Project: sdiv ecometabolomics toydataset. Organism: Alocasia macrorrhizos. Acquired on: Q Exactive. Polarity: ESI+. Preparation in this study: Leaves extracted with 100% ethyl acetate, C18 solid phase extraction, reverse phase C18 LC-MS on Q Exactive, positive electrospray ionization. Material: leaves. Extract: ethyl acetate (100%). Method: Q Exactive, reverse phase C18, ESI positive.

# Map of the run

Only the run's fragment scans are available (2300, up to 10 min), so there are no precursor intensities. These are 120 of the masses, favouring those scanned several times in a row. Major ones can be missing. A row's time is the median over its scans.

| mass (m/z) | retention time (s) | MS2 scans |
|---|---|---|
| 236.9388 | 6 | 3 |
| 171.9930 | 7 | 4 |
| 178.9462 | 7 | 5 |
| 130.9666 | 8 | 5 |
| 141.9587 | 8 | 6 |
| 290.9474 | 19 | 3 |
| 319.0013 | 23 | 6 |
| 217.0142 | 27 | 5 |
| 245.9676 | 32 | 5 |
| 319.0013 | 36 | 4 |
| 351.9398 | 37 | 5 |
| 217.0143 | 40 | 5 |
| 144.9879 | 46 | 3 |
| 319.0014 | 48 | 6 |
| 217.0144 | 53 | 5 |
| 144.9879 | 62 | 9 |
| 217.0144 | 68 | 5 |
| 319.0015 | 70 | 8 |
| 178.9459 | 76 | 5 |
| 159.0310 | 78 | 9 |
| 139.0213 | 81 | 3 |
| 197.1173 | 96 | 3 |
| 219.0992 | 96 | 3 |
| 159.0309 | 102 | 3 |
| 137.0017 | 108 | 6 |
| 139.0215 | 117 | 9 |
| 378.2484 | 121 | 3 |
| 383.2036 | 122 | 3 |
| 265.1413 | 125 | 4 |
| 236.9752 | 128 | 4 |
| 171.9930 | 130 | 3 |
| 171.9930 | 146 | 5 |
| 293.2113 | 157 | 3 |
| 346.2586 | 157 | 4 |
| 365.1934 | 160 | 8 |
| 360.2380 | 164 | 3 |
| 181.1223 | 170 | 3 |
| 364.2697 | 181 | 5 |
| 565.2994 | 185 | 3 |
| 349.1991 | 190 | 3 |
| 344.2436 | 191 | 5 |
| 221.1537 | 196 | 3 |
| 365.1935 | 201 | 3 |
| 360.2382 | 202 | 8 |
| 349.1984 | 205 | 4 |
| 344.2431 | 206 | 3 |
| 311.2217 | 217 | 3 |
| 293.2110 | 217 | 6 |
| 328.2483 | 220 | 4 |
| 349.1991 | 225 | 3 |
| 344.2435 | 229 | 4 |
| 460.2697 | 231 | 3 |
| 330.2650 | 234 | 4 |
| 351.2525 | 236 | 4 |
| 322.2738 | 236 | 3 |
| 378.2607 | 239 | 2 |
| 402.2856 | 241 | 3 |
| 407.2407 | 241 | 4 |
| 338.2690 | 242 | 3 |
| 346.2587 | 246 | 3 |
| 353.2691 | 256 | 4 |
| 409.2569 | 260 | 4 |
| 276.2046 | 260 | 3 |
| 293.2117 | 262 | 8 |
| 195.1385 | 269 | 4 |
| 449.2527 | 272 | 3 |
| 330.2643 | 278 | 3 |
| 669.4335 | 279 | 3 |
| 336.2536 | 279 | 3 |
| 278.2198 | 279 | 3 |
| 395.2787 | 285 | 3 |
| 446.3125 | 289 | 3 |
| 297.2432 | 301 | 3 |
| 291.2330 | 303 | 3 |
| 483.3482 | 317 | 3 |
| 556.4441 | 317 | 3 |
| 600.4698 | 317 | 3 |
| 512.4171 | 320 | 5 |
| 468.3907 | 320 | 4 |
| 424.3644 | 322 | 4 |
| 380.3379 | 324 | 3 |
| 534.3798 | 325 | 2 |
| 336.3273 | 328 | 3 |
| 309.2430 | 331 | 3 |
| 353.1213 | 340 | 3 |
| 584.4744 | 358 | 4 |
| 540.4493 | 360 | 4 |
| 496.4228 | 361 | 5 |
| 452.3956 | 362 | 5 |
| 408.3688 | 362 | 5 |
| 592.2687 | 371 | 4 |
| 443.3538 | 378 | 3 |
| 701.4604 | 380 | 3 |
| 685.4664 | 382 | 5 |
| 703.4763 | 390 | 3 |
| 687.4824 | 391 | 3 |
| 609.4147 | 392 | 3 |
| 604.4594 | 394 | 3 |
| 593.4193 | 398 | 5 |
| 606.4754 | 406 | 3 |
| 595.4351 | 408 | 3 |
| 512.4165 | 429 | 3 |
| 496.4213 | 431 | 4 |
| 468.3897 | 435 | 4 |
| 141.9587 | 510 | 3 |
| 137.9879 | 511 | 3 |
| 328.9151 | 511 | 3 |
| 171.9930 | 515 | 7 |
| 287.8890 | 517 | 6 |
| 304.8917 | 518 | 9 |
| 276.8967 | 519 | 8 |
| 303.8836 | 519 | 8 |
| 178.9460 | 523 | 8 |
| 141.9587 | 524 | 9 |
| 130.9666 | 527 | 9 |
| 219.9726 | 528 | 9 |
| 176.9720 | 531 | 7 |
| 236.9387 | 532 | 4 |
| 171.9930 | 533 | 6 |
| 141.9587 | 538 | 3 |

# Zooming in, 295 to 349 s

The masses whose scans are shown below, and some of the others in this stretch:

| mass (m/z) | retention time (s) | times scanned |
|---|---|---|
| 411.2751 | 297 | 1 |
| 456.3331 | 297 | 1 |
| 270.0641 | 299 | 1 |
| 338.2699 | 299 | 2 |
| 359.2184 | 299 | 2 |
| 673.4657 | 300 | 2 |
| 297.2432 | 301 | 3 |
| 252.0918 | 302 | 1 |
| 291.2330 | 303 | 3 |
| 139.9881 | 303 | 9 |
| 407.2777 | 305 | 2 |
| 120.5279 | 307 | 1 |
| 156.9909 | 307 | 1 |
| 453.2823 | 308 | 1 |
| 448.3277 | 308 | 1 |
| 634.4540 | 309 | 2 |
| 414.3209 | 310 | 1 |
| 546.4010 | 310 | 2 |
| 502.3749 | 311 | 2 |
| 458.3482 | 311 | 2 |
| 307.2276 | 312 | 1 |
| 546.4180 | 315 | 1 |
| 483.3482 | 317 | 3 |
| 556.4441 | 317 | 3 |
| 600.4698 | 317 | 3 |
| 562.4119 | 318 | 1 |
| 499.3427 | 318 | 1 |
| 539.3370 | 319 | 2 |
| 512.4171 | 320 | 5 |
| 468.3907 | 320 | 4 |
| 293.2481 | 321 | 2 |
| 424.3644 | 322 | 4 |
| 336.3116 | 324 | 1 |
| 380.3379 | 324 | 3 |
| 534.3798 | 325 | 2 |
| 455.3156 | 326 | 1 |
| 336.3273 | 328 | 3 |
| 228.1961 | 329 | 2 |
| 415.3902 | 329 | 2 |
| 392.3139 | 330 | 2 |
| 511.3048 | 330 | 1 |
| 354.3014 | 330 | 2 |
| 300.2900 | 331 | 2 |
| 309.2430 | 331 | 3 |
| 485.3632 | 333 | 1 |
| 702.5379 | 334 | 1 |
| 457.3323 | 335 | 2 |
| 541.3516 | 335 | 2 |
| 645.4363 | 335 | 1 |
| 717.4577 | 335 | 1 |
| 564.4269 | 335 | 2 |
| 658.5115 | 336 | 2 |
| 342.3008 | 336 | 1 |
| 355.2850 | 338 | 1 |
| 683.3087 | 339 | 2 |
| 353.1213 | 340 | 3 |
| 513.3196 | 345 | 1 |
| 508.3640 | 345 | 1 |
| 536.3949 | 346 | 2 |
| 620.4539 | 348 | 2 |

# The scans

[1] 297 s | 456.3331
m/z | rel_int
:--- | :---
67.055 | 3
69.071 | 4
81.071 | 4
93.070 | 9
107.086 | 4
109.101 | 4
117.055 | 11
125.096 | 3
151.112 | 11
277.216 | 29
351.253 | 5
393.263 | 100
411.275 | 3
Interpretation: Candidate ion formulas, none certain: C25H46NO6+, score 0.68. Assuming C25H46NO6+: fragment formulas: 393.263 C23H37O5+, 351.253 C21H35O4+, 277.216 C18H29O2+, 151.112 C10H15O+, 117.055 C5H9O3+, 109.101 C8H13+, 107.086 C8H11+, 93.070 C7H9+, 81.071 C6H9+.

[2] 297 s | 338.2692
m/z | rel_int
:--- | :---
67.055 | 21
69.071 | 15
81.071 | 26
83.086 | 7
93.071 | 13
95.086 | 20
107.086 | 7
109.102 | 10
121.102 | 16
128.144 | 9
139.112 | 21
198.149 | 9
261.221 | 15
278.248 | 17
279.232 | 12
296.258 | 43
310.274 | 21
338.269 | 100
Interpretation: Ion formula C20H36NO3+; adduct and structure open. (p = 0.99).
Annotated peaks:
- 338.269: C20H36NO3+ precursor
- 310.274: C19H36NO2+ loss of CO
- 296.258: C18H34NO2+ loss of C2H2O
- 279.232: C18H31O2+ loss of C2H5NO
- 278.248: C18H32NO+ loss of C2H4O2
- 261.221: C18H29O+ loss of C2H7NO2
- 198.149: C11H20NO2+
- 139.112: C9H15O+
- 128.144: C8H18N+
- 121.102: C9H13+
- 109.102: C8H13+
- 107.086: C8H11+
- 95.086: C7H11+
- 93.071: C7H9+
- 83.086: C6H11+
- 81.071: C6H9+
- 69.071: C5H9+
- 67.055: C5H7+

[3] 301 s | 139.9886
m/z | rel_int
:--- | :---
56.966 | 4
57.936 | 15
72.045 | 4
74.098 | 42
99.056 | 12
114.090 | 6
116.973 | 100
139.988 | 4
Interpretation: Reads as inorganic or metal-containing ion. A better scan would help confirm this. (p = 0.75)

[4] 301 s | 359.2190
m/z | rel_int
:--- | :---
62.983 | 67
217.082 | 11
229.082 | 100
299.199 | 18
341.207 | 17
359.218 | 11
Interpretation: Best ion formula, uncertain: C20H32NaO4+. This ion alone may not settle the call.

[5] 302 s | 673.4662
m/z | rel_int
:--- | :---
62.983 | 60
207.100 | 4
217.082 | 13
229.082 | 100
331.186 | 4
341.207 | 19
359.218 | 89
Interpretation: Best ion formula, uncertain: C40H65O8+. This ion alone may not settle the call. Some main peaks are unassigned, so the spectrum may be mixed.

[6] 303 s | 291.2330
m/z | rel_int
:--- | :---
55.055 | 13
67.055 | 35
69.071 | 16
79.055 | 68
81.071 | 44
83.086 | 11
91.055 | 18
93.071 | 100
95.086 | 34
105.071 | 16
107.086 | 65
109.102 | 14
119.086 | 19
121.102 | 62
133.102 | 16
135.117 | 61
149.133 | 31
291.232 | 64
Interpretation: Ion formula C19H31O2+; adduct and structure open. (p = 1.00). Likely class: Fatty Acyls.
Annotated peaks:
- 291.232: C19H31O2+ precursor
- 149.133: C11H17+
- 135.117: C10H15+
- 133.102: C10H13+
- 121.102: C9H13+
- 119.086: C9H11+
- 109.102: C8H13+
- 107.086: C8H11+
- 105.071: C8H9+
- 95.086: C7H11+
- 93.071: C7H9+
- 91.055: C7H7+
- 83.086: C6H11+
- 81.071: C6H9+
- 79.055: C6H7+
- 69.071: C5H9+
- 67.055: C5H7+
- 55.055: C4H7+

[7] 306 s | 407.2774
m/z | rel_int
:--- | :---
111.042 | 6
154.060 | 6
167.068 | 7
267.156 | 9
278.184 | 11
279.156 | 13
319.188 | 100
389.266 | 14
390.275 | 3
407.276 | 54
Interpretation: Losses from the precursor: H2O to 389.266. Candidate ion formulas, none certain: C22H40NaO5+, score 0.45.

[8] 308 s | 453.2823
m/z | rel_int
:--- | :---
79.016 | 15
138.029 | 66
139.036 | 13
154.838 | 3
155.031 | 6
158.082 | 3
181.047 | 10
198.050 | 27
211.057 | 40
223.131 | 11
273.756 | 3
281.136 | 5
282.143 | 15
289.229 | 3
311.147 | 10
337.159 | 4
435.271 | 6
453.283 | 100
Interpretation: C23H42NaO7+; most likely C23H42O7 as [M+Na]+. No structure assigned. (p = 0.91).
Annotated peaks:
- 453.283: C23H42NaO7+ precursor
- 435.271: C23H40NaO6+ loss of H2O
- 311.147: C14H24NaO6+
- 281.136: C13H22NaO5+
- 223.131: C11H20NaO3+
- 211.057: C8H12NaO5+
- 181.047: C7H10NaO4+
- 155.031: C5H8NaO4+
- 139.036: C5H8NaO3+
- 79.016: C3H4NaO+

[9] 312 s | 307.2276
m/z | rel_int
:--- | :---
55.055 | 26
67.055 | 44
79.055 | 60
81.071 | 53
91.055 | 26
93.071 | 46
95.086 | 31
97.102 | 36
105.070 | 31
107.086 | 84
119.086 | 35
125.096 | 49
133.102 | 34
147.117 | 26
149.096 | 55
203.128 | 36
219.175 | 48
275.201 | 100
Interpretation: A weak lead: FA 18:4;O methyl ester, C19H30O3, [M+H]+. (p = 0.50).
Annotated peaks:
- 275.201: C18H27O2+ loss of CH4O
- 219.175: C15H23O+ loss of C4H8O2
- 149.096: C10H13O+
- 147.117: C11H15+
- 133.102: C10H13+
- 125.096: C8H13O+
- 119.086: C9H11+
- 107.086: C8H11+
- 105.070: C8H9+
- 97.102: C7H13+
- 95.086: C7H11+
- 93.071: C7H9+
- 91.055: C7H7+
- 81.071: C6H9+
- 79.055: C6H7+
- 67.055: C5H7+
- 55.055: C4H7+

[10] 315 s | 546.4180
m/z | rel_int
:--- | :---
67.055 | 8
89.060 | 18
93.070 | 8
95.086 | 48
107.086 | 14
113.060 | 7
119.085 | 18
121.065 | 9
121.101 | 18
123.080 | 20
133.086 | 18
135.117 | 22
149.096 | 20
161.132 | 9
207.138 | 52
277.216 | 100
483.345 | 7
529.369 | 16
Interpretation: Fragments with one fitting formula: 95.086 C7H11+, 93.070 C7H9+, 89.060 C4H9O2+, 67.055 C5H7+. Possible markers: 89.060 (polyethylene glycol unit).

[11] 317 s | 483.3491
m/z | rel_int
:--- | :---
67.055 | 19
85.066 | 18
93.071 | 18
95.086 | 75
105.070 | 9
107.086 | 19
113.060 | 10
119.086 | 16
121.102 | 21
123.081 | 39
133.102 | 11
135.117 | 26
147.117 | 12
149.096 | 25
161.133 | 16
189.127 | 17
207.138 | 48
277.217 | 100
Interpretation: Ion formula C31H47O4+; adduct and structure open. (p = 0.92).
Annotated peaks:
- 277.217: C18H29O2+
- 207.138: C13H19O2+
- 189.127: C13H17O+
- 161.133: C12H17+
- 149.096: C10H13O+
- 147.117: C11H15+
- 135.117: C10H15+
- 133.102: C10H13+
- 123.081: C8H11O+
- 121.102: C9H13+
- 119.086: C9H11+
- 113.060: C6H9O2+
- 107.086: C8H11+
- 105.070: C8H9+
- 95.086: C7H11+
- 93.071: C7H9+
- 85.066: C5H9O+
- 67.055: C5H7+

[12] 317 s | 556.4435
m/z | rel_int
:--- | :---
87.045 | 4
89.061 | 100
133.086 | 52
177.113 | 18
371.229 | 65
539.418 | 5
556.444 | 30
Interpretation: C28H62NO9+; most likely C28H58O9 as [M+NH4]+. No structure assigned. (p = 0.99).
Ranked candidates for C28H58O9 [M+NH4]+:
- Octaethylene glycol monododecyl ether, CCCCCCCCCCCCOCCOCCOCCOCCOCCOCCOCCOCCO: 0.55
- none of these: 0.45
Annotated peaks:
- 556.444: C28H62NO9+ precursor
- 539.418: C28H59O9+ loss of NH3
- 371.229: C16H35O9+
- 177.113: C8H17O4+
- 133.086: C6H13O3+
- 89.061: C4H9O2+

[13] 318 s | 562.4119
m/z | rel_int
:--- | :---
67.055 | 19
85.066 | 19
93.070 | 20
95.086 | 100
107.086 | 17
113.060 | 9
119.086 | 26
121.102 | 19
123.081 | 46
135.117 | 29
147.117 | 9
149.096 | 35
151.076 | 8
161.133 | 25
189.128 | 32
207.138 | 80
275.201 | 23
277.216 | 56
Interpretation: Candidate ion formulas, none certain: C33H56NO6+, score 0.65. Assuming C33H56NO6+: peaks explained: 277.216 C18H29O2+, 275.201 C18H27O2+, 207.138 C13H19O2+, 189.128 C13H17O+, 161.133 C12H17+, 151.076 C9H11O2+, 149.096 C10H13O+, 147.117 C11H15+, 135.117 C10H15+, 123.081 C8H11O+, 121.102 C9H13+, 119.086 C9H11+, 113.060 C6H9O2+, 107.086 C8H11+, 95.086 C7H11+, 93.070 C7H9+, 85.066 C5H9O+, 67.055 C5H7+.

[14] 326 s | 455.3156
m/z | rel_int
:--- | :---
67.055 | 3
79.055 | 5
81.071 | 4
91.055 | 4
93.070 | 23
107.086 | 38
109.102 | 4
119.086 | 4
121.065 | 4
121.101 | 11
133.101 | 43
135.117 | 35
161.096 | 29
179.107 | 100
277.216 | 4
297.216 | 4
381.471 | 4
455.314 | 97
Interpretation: Ion formula C29H43O4+; adduct and structure open. (p = 0.97).
Annotated peaks:
- 455.314: C29H43O4+ precursor
- 277.216: C18H29O2+
- 179.107: C11H15O2+
- 161.096: C11H13O+
- 135.117: C10H15+
- 133.101: C10H13+
- 121.101: C9H13+
- 121.065: C8H9O+
- 107.086: C8H11+
- 93.070: C7H9+
- 91.055: C7H7+
- 81.071: C6H9+
- 79.055: C6H7+

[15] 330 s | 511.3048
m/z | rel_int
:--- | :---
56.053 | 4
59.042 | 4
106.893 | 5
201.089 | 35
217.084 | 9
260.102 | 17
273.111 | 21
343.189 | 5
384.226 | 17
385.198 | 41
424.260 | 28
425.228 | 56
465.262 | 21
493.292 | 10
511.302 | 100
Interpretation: Losses from the precursor: C2H6O to 465.262. Candidate ion formulas, none certain: C24H48O9P+, score 0.74; C29H44NaO6+, score 0.17. If right, neutral C24H47O9P, [M+H]+. Assuming C24H48O9P+: assigned product ions: 493.292 C24H46O8P+, 465.262 C22H42O8P+, 425.228 C19H38O8P+, 385.198 C16H34O8P+, 343.189 C14H32O7P+, 273.111 C9H22O7P+, 217.084 C6H18O6P+, 201.089 C6H18O5P+.

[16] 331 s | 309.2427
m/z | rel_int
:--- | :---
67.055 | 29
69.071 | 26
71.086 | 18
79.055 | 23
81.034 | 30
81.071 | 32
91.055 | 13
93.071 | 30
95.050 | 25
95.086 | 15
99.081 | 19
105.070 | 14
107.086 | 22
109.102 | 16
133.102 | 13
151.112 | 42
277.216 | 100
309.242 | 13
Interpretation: Ion formula C19H33O3+; adduct and structure open. (p = 1.00).
Annotated peaks:
- 309.242: C19H33O3+ precursor
- 277.216: C18H29O2+ loss of CH4O
- 151.112: C10H15O+
- 133.102: C10H13+
- 109.102: C8H13+
- 107.086: C8H11+
- 105.070: C8H9+
- 99.081: C6H11O+
- 95.086: C7H11+
- 95.050: C6H7O+
- 93.071: C7H9+
- 91.055: C7H7+
- 81.071: C6H9+
- 81.034: C5H5O+
- 79.055: C6H7+
- 71.086: C5H11+
- 69.071: C5H9+
- 67.055: C5H7+

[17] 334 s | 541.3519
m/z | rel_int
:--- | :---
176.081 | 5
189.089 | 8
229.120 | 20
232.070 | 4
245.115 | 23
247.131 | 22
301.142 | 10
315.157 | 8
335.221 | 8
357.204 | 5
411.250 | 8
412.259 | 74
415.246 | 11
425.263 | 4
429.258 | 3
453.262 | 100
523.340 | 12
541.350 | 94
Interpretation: Losses from the precursor: H2O to 523.340. Candidate ion formulas, none certain: C28H49N2O8+, score 0.12.

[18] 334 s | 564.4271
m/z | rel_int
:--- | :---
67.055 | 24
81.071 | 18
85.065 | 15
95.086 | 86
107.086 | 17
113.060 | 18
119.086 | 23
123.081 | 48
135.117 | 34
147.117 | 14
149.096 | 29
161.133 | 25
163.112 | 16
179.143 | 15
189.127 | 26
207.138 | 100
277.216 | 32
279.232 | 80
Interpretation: Best ion formula, uncertain: C33H58NO6+. (p = 0.77).
Annotated peaks:
- 279.232: C18H31O2+
- 277.216: C18H29O2+
- 207.138: C13H19O2+
- 189.127: C13H17O+
- 179.143: C12H19O+
- 163.112: C11H15O+
- 161.133: C12H17+
- 149.096: C10H13O+
- 147.117: C11H15+
- 135.117: C10H15+
- 123.081: C8H11O+
- 119.086: C9H11+
- 113.060: C6H9O2+
- 107.086: C8H11+
- 95.086: C7H11+
- 85.065: C5H9O+
- 81.071: C6H9+
- 67.055: C5H7+

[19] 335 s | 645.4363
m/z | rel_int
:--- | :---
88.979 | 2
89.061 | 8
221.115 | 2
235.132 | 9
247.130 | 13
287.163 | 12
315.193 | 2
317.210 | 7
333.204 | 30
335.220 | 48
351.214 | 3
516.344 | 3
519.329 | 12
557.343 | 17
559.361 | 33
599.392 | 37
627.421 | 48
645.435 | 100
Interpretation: Fragments with one fitting formula: 89.061 C4H9O2+. Possible markers: 89.061 (polyethylene glycol unit). Candidate ion formulas, none certain: C36H62NaO8+, score 0.14.

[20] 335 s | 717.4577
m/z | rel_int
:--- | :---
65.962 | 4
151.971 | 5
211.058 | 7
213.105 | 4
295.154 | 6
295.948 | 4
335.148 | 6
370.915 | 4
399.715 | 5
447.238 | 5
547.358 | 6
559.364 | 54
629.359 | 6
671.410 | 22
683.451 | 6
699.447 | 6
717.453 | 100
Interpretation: Losses from the precursor: H2O to 699.447. Candidate ion formulas, none certain: C33H71N2O10P2+, score 0.27; C36H65N2O12+, score 0.22.

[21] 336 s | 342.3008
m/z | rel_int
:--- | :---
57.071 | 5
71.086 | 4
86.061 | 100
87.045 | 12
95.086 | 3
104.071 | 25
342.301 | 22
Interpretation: Neutral formula C20H39NO3 ([M+H]+); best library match GABA-C16:0, SMILES C(CCCCCCCCCCCC)CCC(=O)NCCCC(=O)O. Ambiguous: N-Stearoylglycine fits too.
Annotated peaks:
- 342.301: C20H40NO3+ precursor
- 104.071: C4H10NO2+
- 95.086: C7H11+
- 87.045: C4H7O2+
- 86.061: C4H8NO+
- 71.086: C5H11+
- 57.071: C4H9+

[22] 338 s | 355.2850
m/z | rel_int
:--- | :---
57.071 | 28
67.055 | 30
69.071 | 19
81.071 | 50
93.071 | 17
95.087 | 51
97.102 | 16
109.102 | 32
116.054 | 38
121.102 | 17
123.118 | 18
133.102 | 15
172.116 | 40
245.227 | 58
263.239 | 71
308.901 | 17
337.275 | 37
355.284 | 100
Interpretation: Level 3: C21H38O4 | [M+H]+ | MG 18:2 or isomer.
Annotated peaks:
- 355.284: C21H39O4+ precursor
- 337.275: C21H37O3+ loss of H2O
- 263.239: C18H31O+ loss of C3H8O3
- 245.227: C18H29+
- 133.102: C10H13+
- 123.118: C9H15+
- 121.102: C9H13+
- 109.102: C8H13+
- 97.102: C7H13+
- 95.087: C7H11+
- 93.071: C7H9+
- 81.071: C6H9+

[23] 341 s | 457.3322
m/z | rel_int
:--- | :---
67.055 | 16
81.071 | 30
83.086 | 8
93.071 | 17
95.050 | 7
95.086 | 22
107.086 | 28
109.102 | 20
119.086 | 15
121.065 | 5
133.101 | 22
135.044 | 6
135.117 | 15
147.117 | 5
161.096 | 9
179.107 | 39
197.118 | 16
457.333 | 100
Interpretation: Ion formula C29H45O4+; adduct and structure open. (p = 0.99).
Annotated peaks:
- 457.333: C29H45O4+ precursor
- 197.118: C11H17O3+
- 179.107: C11H15O2+
- 161.096: C11H13O+
- 147.117: C11H15+
- 135.117: C10H15+
- 135.044: C8H7O2+
- 133.101: C10H13+
- 121.065: C8H9O+
- 119.086: C9H11+
- 109.102: C8H13+
- 107.086: C8H11+
- 95.086: C7H11+
- 95.050: C6H7O+
- 93.071: C7H9+
- 83.086: C6H11+
- 81.071: C6H9+
- 67.055: C5H7+

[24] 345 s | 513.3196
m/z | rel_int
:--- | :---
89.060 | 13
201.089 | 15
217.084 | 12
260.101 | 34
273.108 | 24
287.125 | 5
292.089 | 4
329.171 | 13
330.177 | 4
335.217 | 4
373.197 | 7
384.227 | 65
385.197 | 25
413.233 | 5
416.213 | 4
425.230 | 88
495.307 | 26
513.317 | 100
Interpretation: Best ion formula, uncertain: C29H46NaO6+. This ion alone may not settle the call. (p = 0.84).
Annotated peaks:
- 513.317: C29H46NaO6+ precursor
- 495.307: C29H44NaO5+ loss of H2O
- 425.230: C24H34NaO5+ loss of C5H12O
- 413.233: C23H34NaO5+
- 373.197: C20H30NaO5+
- 329.171: C18H26NaO4+
- 287.125: C15H20NaO4+
- 217.084: C11H14NaO3+
- 201.089: C11H14NaO2+

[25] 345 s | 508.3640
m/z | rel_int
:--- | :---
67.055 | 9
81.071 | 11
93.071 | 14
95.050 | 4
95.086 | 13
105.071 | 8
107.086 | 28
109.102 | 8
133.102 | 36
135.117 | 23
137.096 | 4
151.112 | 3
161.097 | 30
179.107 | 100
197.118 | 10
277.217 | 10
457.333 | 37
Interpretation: Best ion formula, uncertain: C29H50NO6+. (p = 0.86).
Annotated peaks:
- 277.217: C18H29O2+
- 197.118: C11H17O3+
- 179.107: C11H15O2+
- 161.097: C11H13O+
- 135.117: C10H15+
- 133.102: C10H13+
- 109.102: C8H13+
- 107.086: C8H11+
- 105.071: C8H9+
- 95.086: C7H11+
- 93.071: C7H9+
- 81.071: C6H9+
- 67.055: C5H7+

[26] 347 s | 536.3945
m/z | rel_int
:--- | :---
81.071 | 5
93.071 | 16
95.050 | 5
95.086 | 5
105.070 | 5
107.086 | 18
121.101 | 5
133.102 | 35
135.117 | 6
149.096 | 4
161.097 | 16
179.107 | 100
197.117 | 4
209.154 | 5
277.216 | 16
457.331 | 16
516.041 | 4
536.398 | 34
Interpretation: Ion formula C31H54NO6+; adduct and structure open. (p = 0.96).
Annotated peaks:
- 536.398: C31H54NO6+ precursor
- 457.331: C29H45O4+
- 277.216: C18H29O2+
- 209.154: C13H21O2+
- 197.117: C11H17O3+
- 179.107: C11H15O2+
- 161.097: C11H13O+
- 149.096: C10H13O+
- 135.117: C10H15+
- 133.102: C10H13+
- 121.101: C9H13+
- 107.086: C8H11+
- 105.070: C8H9+
- 95.086: C7H11+
- 95.050: C6H7O+
- 93.071: C7H9+
- 81.071: C6H9+

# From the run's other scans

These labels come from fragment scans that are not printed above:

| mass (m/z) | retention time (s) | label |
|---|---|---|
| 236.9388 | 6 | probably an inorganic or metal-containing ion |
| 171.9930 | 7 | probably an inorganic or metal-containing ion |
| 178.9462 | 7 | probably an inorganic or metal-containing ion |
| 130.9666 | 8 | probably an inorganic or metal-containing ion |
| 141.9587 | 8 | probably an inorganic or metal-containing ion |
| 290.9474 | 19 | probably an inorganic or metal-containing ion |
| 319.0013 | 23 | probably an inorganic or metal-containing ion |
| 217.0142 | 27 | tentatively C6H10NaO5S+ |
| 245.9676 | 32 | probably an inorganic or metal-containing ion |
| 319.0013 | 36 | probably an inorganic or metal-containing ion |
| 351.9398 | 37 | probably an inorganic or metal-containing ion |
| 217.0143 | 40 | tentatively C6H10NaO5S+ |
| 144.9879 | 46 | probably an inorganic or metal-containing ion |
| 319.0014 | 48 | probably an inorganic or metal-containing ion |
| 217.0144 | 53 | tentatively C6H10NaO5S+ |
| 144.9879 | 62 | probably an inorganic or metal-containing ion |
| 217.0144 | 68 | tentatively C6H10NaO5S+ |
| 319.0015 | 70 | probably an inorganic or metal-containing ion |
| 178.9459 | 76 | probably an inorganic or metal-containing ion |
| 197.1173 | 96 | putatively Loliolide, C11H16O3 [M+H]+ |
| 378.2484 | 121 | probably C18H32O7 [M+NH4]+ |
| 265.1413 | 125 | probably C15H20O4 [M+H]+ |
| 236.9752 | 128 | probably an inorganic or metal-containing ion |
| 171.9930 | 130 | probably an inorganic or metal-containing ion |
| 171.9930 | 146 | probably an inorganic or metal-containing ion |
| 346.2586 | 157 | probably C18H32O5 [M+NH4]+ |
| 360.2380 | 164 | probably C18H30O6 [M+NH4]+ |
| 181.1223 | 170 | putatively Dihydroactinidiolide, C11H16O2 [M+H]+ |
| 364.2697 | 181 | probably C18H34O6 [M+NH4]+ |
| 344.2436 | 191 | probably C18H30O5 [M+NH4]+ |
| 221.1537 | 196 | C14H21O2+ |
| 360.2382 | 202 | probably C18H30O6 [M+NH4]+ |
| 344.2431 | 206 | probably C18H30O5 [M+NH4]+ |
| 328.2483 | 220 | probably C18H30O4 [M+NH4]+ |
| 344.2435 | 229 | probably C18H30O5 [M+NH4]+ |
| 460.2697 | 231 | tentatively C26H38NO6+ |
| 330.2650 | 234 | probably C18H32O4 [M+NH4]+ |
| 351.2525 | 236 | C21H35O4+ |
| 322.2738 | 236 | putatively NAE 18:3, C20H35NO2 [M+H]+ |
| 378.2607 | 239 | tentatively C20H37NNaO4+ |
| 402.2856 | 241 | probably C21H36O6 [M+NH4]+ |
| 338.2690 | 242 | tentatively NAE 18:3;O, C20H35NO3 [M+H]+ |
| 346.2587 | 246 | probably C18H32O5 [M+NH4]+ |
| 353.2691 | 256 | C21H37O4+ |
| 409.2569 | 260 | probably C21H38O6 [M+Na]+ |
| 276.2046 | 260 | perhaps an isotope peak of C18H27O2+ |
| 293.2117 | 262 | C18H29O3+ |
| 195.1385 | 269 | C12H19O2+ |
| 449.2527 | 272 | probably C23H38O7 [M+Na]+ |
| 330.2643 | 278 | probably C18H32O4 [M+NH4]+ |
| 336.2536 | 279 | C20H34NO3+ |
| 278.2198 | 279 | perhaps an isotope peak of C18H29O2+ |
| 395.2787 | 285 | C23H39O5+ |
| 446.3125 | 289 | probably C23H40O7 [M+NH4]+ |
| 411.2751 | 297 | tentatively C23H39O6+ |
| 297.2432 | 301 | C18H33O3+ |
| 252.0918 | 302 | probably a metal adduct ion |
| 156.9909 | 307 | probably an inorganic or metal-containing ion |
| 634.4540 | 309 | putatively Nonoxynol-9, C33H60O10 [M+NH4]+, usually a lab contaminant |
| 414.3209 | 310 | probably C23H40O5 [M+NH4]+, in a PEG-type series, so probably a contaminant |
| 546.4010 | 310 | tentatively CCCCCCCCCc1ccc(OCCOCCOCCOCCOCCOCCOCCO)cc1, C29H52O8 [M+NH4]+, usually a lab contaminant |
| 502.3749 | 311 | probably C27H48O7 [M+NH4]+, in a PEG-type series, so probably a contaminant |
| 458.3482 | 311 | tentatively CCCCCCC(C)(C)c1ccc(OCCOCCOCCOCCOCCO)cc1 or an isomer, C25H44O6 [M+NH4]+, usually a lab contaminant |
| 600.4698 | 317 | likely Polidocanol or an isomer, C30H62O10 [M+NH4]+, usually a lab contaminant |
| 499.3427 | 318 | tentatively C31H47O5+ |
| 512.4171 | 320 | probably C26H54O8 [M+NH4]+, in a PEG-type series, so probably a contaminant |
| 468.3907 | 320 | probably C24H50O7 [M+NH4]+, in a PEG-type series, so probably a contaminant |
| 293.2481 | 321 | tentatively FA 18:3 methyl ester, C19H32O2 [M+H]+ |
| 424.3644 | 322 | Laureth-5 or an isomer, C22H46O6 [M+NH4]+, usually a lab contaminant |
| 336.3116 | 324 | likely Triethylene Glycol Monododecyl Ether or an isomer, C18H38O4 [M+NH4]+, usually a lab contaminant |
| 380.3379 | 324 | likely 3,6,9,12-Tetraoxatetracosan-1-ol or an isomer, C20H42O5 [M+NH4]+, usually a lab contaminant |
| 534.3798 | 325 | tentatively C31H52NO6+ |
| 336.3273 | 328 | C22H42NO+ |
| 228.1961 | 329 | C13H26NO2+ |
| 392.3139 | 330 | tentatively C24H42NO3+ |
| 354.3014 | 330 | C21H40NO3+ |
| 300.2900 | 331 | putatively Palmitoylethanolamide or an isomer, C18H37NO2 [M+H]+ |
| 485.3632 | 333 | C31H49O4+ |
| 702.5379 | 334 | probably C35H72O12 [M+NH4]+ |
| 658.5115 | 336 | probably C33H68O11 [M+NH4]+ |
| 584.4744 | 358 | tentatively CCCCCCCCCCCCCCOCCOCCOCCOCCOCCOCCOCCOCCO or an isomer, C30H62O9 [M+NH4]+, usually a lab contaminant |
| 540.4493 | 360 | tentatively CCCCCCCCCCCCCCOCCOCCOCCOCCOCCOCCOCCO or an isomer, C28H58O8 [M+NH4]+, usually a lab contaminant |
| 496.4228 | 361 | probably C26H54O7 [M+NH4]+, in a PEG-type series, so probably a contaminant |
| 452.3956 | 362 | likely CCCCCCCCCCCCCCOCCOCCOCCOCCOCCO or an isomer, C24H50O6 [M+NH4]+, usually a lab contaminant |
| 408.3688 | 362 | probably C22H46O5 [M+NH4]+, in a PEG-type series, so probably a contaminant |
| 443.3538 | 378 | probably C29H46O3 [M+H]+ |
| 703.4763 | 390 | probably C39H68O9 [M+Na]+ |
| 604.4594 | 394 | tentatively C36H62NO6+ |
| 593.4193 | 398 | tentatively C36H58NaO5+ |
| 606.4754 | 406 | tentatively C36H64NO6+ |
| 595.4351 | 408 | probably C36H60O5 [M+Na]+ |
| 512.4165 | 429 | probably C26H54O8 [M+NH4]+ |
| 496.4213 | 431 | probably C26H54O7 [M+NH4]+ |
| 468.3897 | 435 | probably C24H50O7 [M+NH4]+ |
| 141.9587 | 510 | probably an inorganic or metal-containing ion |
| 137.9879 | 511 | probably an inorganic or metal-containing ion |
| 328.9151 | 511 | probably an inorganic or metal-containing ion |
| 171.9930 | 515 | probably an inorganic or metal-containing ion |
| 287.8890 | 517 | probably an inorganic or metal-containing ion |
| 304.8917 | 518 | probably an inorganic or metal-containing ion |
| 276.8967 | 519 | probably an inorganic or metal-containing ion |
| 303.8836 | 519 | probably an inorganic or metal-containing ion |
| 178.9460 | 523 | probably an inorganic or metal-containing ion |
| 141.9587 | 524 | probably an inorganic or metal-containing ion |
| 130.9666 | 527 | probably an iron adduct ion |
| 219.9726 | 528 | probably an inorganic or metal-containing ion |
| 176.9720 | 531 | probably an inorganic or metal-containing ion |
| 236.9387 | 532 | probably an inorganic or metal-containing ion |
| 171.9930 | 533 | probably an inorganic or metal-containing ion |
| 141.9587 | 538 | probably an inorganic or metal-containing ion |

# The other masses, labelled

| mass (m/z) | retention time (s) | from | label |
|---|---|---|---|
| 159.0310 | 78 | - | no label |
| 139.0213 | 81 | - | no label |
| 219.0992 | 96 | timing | probably [M+Na]+ of the molecule that gives 197.1173 (putatively Loliolide) |
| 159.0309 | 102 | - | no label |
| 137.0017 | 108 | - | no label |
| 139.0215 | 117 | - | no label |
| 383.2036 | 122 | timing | probably [M+Na]+ of the molecule that gives 378.2484 (C18H32O7) |
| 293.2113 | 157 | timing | probably [M+H-2H2O]+ of the molecule that gives 346.2586 (C18H32O5) |
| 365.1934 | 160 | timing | probably [M+Na]+ of the molecule that gives 360.2380 (C18H30O6) |
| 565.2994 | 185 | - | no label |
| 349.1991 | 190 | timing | probably [M+Na]+ of the molecule that gives 344.2436 (C18H30O5) |
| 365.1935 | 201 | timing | probably [M+Na]+ of the molecule that gives 360.2382 (C18H30O6) |
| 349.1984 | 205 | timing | probably [M+Na]+ of the molecule that gives 344.2431 (C18H30O5) |
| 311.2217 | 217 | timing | probably [M+H]+ of the molecule that gives 328.2483 (C18H30O4) |
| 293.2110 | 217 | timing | probably [M+H-H2O]+ of the molecule that gives 328.2483 (C18H30O4) |
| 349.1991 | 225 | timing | probably [M+Na]+ of the molecule that gives 344.2435 (C18H30O5) |
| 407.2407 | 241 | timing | probably [M+Na]+ of the molecule that gives 402.2856 (C21H36O6) |
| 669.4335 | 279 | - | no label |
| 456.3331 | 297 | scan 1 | no label |
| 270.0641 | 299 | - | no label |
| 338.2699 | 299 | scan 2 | C20H36NO3+ |
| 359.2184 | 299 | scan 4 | tentatively C20H32NaO4+ |
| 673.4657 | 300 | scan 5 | tentatively C40H65O8+ (the spectrum may be mixed) |
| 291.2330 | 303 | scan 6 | C19H31O2+ |
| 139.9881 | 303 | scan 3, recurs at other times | probably an inorganic or metal-containing ion (perhaps background, or a peak's tail) |
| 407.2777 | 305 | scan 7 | no label |
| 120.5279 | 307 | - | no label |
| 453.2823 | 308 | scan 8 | probably C23H42O7 [M+Na]+ |
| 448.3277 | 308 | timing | probably [M+NH4]+ of the molecule that gives 453.2823 (C23H42O7) |
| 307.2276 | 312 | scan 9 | tentatively FA 18:4;O methyl ester, C19H30O3 [M+H]+ |
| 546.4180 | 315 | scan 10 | no label |
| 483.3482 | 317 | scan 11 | C31H47O4+ |
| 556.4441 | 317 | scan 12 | probably C28H58O9 [M+NH4]+, in a PEG-type series, so probably a contaminant |
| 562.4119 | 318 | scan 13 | no label |
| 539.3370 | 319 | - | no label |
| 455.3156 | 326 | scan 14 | C29H43O4+ |
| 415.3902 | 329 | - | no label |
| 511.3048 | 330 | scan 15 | no label |
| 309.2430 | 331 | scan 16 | C19H33O3+ |
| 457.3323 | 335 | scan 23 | C29H45O4+ |
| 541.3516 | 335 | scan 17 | no label |
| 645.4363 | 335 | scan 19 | no label |
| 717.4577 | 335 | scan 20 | no label |
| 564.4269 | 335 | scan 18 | tentatively C33H58NO6+ |
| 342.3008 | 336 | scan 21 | putatively GABA-C16:0 or an isomer, C20H39NO3 [M+H]+ |
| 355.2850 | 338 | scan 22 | tentatively MG 18:2 or an isomer, C21H38O4 [M+H]+ |
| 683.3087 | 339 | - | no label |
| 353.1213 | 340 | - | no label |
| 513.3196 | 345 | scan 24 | tentatively C29H46NaO6+ |
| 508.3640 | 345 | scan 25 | tentatively C29H50NO6+ |
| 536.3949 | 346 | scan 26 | C31H54NO6+ |
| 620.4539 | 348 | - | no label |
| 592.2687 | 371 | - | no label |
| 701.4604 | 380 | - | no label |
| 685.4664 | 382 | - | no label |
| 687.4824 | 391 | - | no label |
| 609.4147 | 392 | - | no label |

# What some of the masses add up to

- At 96 s, 2 masses probably come from one molecule, putatively Loliolide (C11H16O3): 197.1173 [M+H]+ and 219.0992 [M+Na]+.
- At 121 s, 2 masses probably come from one molecule, C18H32O7: 378.2484 [M+NH4]+ and 383.2036 [M+Na]+.
- At 157 s, 2 masses probably come from one molecule, C18H32O5: 346.2586 [M+NH4]+ and 293.2113 [M+H-2H2O]+.
- At 164 s, 2 masses probably come from one molecule, C18H30O6: 360.2380 [M+NH4]+ and 365.1934 [M+Na]+.
- At 191 s, 2 masses probably come from one molecule, C18H30O5: 344.2436 [M+NH4]+ and 349.1991 [M+Na]+.
- At 202 s, 2 masses probably come from one molecule, C18H30O6: 360.2382 [M+NH4]+ and 365.1935 [M+Na]+.
- At 206 s, 2 masses probably come from one molecule, C18H30O5: 344.2431 [M+NH4]+ and 349.1984 [M+Na]+.
- At 220 s, 3 masses probably come from one molecule, C18H30O4: 328.2483 [M+NH4]+, 311.2217 [M+H]+ and 293.2110 [M+H-H2O]+.
- At 229 s, 2 masses probably come from one molecule, C18H30O5: 344.2435 [M+NH4]+ and 349.1991 [M+Na]+.
- At 241 s, 2 masses probably come from one molecule, C21H36O6: 402.2856 [M+NH4]+ and 407.2407 [M+Na]+.
- At 308 s, 2 masses probably come from one molecule, C23H42O7: 453.2823 [M+Na]+ and 448.3277 [M+NH4]+.